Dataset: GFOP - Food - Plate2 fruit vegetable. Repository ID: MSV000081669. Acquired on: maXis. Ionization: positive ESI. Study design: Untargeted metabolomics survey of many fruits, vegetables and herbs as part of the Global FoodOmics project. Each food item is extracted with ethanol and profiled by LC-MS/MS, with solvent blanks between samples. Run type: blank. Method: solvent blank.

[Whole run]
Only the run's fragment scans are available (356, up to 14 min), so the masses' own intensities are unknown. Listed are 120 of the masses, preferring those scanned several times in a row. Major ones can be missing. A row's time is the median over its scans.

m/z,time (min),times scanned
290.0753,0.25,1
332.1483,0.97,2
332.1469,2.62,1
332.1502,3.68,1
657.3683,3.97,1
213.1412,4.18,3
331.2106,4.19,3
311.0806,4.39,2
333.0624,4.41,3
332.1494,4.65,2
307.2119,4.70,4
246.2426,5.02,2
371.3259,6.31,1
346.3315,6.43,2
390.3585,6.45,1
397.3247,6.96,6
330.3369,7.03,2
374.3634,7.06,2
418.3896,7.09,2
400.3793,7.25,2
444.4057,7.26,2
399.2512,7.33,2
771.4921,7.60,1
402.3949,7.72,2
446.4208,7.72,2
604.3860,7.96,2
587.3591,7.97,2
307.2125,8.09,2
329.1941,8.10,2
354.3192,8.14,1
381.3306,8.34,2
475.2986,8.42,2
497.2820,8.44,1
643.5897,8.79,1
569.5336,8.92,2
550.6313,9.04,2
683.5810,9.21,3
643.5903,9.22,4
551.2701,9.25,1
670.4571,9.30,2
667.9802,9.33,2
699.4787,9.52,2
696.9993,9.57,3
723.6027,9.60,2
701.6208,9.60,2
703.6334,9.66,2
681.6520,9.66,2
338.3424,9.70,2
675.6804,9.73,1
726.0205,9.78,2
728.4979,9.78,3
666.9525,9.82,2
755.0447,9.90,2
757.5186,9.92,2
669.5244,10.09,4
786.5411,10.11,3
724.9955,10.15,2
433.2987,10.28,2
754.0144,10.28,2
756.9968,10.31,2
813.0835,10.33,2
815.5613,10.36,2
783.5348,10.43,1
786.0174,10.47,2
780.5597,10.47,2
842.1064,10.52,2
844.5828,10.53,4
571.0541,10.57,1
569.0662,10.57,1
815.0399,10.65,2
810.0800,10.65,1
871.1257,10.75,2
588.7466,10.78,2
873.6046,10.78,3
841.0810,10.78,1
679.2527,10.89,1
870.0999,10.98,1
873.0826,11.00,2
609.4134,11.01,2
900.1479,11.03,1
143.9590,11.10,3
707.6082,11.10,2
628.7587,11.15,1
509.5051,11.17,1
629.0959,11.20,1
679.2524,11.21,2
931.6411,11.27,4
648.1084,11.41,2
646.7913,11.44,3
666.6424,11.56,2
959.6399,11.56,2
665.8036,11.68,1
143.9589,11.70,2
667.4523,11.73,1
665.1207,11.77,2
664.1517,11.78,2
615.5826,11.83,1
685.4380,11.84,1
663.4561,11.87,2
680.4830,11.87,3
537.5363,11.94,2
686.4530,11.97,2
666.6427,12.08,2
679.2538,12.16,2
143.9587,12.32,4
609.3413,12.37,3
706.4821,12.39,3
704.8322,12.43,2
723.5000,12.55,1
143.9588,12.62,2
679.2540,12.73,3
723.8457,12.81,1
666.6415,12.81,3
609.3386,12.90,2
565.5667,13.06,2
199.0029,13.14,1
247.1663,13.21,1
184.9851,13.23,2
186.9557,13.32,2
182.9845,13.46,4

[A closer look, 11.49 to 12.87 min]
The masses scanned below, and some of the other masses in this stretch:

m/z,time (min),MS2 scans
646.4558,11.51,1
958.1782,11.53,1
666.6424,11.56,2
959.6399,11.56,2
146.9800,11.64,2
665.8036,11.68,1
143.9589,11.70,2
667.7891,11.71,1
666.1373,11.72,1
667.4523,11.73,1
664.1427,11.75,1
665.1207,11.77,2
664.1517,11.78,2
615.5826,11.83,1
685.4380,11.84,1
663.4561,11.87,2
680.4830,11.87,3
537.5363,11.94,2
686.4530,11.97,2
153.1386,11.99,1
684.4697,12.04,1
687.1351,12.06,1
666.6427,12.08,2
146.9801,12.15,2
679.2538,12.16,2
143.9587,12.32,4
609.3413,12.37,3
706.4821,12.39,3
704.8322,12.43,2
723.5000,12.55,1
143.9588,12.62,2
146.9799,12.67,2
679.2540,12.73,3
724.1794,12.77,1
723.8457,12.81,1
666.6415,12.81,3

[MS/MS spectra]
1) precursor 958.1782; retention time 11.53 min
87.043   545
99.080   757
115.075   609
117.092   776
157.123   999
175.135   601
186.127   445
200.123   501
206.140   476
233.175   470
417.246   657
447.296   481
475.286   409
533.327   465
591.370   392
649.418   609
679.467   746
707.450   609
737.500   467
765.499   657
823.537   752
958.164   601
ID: By mass alone: 117.092 C6H13O2+, 87.043 C4H7O2+. Formula: undetermined. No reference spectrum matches.

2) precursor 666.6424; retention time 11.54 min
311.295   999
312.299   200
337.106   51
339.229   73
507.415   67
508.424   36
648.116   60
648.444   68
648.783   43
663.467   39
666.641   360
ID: Tentative composition C42H84NO4+. Estimated probability 0.87. Likely class: Sphingolipids. This scan alone may not settle the call.
Assigned peaks:
666.641 = C42H84NO4+ precursor
311.295 = C20H39O2+

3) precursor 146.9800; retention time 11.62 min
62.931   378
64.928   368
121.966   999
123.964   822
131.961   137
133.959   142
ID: Likely inorganic or metal-containing ion. Estimated probability 0.80.

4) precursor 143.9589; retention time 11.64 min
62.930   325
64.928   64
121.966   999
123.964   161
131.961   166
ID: Likely inorganic or metal-containing ion. Estimated probability 0.80.

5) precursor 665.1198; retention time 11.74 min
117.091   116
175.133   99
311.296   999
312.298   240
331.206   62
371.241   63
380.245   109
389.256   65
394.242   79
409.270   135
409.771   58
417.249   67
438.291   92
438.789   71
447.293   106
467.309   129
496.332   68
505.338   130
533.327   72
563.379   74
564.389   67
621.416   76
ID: By mass alone: 117.091 C6H13O2+. Formula: undetermined. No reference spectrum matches.

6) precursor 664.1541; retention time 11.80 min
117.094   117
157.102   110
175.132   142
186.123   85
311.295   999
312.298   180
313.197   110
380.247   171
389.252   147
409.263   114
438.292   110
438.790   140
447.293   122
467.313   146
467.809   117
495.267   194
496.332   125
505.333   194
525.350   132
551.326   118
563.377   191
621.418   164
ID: By mass alone: 157.102 C12H13+. Formula: undetermined. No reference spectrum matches.

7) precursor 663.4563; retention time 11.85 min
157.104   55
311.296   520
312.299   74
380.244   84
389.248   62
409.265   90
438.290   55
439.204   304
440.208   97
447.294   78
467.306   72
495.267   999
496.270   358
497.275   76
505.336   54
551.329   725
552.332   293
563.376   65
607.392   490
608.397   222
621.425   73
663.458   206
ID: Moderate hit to Tris(2,4-di-tert-butylphenyl)phosphate, CC(C)(C)c1ccc(OP(=O)(Oc2ccc(C(C)(C)C)cc2C(C)(C)C)Oc2ccc(C(C)(C)C)cc2C(C)(C)C)c(C(C)(C)C)c1; C42H63O4P as [M+H]+. The formula is firmer than the structure. Class: Organic acids and derivatives / Organic phosphoric acids and derivatives.
Assigned peaks:
663.458 = C42H64O4P+ precursor
607.392 = C38H56O4P+ loss of C4H8
551.329 = C34H48O4P+
495.267 = C30H40O4P+
439.204 = C26H32O4P+

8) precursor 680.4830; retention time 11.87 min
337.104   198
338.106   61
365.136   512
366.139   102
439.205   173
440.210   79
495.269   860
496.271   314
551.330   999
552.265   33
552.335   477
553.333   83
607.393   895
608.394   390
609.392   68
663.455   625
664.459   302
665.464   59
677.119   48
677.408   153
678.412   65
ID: Comes out with scan 7, and together they fit one molecule, C42H63O4P, as [M+H]+ there and [M+NH4]+ here. [M+NH4]+ of C42H63O4P, probably Tris(2,4-di-tert-butylphenyl)phosphate, CC(C)(C)c1ccc(OP(=O)(Oc2ccc(C(C)(C)C)cc2C(C)(C)C)Oc2ccc(C(C)(C)C)cc2C(C)(C)C)c(C(C)(C)C)c1. Estimated probability 0.82. Likely class: Organic phosphoric acids and derivatives.
Assigned peaks:
663.455 = C42H64O4P+ loss of NH3
607.393 = C38H56O4P+ loss of C4H11N
551.330 = C34H48O4P+
495.269 = C30H40O4P+
439.205 = C26H32O4P+
Candidates for C42H63O4P [M+NH4]+, with the chance of each:
Tris(2,4-di-tert-butylphenyl)phosphate, CC(C)(C)c1ccc(OP(=O)(Oc2ccc(C(C)(C)C)cc2C(C)(C)C)Oc2ccc(C(C)(C)C)cc2C(C)(C)C)c(C(C)(C)C)c1 (82%)
none of these (18%)

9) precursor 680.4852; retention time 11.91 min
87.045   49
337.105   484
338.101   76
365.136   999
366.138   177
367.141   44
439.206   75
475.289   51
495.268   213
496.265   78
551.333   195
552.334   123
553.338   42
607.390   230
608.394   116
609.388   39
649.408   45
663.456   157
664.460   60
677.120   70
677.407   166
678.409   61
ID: Comes out with scan 7, and the two masses fit one molecule, C42H63O4P, as [M+H]+ there and [M+NH4]+ here. The ion is then C42H67NO4P+.

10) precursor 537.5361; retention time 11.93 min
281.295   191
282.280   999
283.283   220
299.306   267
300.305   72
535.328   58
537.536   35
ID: Tentatively N-[2-(hexadecanoylamino)ethyl]hexadecanamide, CCCCCCCCCCCCCCCC(=O)NCCNC(=O)CCCCCCCCCCCCCCC or a related isomer (C34H68N2O2, [M+H]+). Estimated probability 0.68. Likely class: Fatty Acyls.
Assigned peaks:
537.536 = C34H69N2O2+ precursor
299.306 = C18H39N2O+
282.280 = C18H36NO+
281.295 = C18H37N2+

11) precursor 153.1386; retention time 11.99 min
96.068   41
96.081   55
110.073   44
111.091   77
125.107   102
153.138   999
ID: Composition C9H17N2+; not identified further. Estimated probability 1.00. Likely class: Azepanes.
Assigned peaks:
153.138 = C9H17N2+ precursor
125.107 = C7H13N2+ loss of C2H4
111.091 = C6H11N2+ loss of C3H6
96.081 = C6H10N+ loss of C3H7N

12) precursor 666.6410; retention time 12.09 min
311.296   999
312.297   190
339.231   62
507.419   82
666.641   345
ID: Tentative composition C42H84NO4+. Estimated probability 0.64.
Assigned peaks:
666.641 = C42H84NO4+ precursor
311.296 = C20H39O2+

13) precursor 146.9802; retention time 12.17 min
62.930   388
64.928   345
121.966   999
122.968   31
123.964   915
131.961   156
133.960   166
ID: Likely inorganic or metal-containing ion. Estimated probability 0.80.

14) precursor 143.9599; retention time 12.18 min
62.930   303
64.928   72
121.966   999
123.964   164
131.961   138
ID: Likely inorganic or metal-containing ion. Estimated probability 0.80.

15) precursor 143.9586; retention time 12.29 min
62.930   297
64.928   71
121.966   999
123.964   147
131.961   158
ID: Likely inorganic or metal-containing ion. Estimated probability 0.80.

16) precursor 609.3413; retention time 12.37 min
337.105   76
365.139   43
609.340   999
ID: Tentative composition C34H50NaO8+. Estimated probability 0.77.
Assigned peaks:
609.340 = C34H50NaO8+ precursor
337.105 = C18H18NaO5+

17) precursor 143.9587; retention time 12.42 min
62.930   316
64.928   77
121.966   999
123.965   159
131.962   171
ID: Likely inorganic or metal-containing ion. Estimated probability 0.80.

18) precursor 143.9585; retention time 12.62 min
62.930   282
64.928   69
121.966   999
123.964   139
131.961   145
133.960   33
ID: Likely inorganic or metal-containing ion. Estimated probability 0.80.

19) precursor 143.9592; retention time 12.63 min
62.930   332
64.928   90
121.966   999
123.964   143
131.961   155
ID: Likely inorganic or metal-containing ion. Estimated probability 0.80.

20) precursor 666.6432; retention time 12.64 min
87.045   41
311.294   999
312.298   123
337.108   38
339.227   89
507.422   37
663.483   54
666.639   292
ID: Formula candidates: C42H84NO4+ 0.23. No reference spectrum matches.

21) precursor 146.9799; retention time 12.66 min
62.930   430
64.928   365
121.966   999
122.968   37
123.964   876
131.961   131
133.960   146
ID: Likely inorganic or metal-containing ion. Estimated probability 0.80.

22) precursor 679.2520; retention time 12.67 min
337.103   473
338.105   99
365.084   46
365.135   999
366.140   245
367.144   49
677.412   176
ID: Formula candidates: C33H44O13P+ 0.12. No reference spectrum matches.

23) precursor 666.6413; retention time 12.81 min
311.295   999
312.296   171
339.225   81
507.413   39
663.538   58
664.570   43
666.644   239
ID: Formula candidates: C42H84NO4+ 0.45. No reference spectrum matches.

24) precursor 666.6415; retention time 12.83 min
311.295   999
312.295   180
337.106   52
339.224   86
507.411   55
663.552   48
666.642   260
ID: Formula candidates: C42H84NO4+ 0.45. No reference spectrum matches.

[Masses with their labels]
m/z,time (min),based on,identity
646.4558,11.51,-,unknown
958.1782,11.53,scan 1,unknown
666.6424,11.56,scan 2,tentatively C42H84NO4+
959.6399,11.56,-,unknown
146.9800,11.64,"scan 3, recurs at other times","probably an inorganic or metal-containing ion (perhaps background, or a peak's tail)"
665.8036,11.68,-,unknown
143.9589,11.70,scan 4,probably an inorganic or metal-containing ion
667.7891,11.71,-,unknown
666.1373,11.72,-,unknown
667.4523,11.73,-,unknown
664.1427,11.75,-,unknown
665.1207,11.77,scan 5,unknown
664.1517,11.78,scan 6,unknown
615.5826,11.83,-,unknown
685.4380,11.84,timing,"probably [M+Na]+ of the molecule that gives 680.4830 (likely Tris(2,4-di-tert-butylphenyl)phosphate), usually a lab contaminant"
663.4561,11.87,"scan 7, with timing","probably [M+H]+ of the molecule that gives 680.4830 (likely Tris(2,4-di-tert-butylphenyl)phosphate), usually a lab contaminant"
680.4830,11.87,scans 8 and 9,"likely Tris(2,4-di-tert-butylphenyl)phosphate, C42H63O4P [M+NH4]+, usually a lab contaminant"
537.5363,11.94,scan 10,"tentatively N-[2-(hexadecanoylamino)ethyl]hexadecanamide or an isomer, C34H68N2O2 [M+H]+, usually a lab contaminant"
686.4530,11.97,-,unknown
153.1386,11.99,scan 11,C9H17N2+
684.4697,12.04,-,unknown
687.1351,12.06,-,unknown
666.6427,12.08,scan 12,tentatively C42H84NO4+
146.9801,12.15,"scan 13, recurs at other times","probably an inorganic or metal-containing ion (perhaps background, or a peak's tail)"
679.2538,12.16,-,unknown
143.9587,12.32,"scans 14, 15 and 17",probably an inorganic or metal-containing ion
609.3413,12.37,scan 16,tentatively C34H50NaO8+
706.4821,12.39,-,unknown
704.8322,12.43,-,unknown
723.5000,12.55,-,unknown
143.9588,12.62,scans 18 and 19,probably an inorganic or metal-containing ion
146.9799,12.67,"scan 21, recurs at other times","probably an inorganic or metal-containing ion (perhaps background, or a peak's tail)"
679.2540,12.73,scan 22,unknown
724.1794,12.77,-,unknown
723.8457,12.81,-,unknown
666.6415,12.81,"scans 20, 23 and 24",unknown

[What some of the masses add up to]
- At 11.87 min, 3 masses probably come from one molecule, likely Tris(2,4-di-tert-butylphenyl)phosphate (C42H63O4P), usually a lab contaminant: 680.4830 [M+NH4]+, 663.4561 [M+H]+ and 685.4380 [M+Na]+.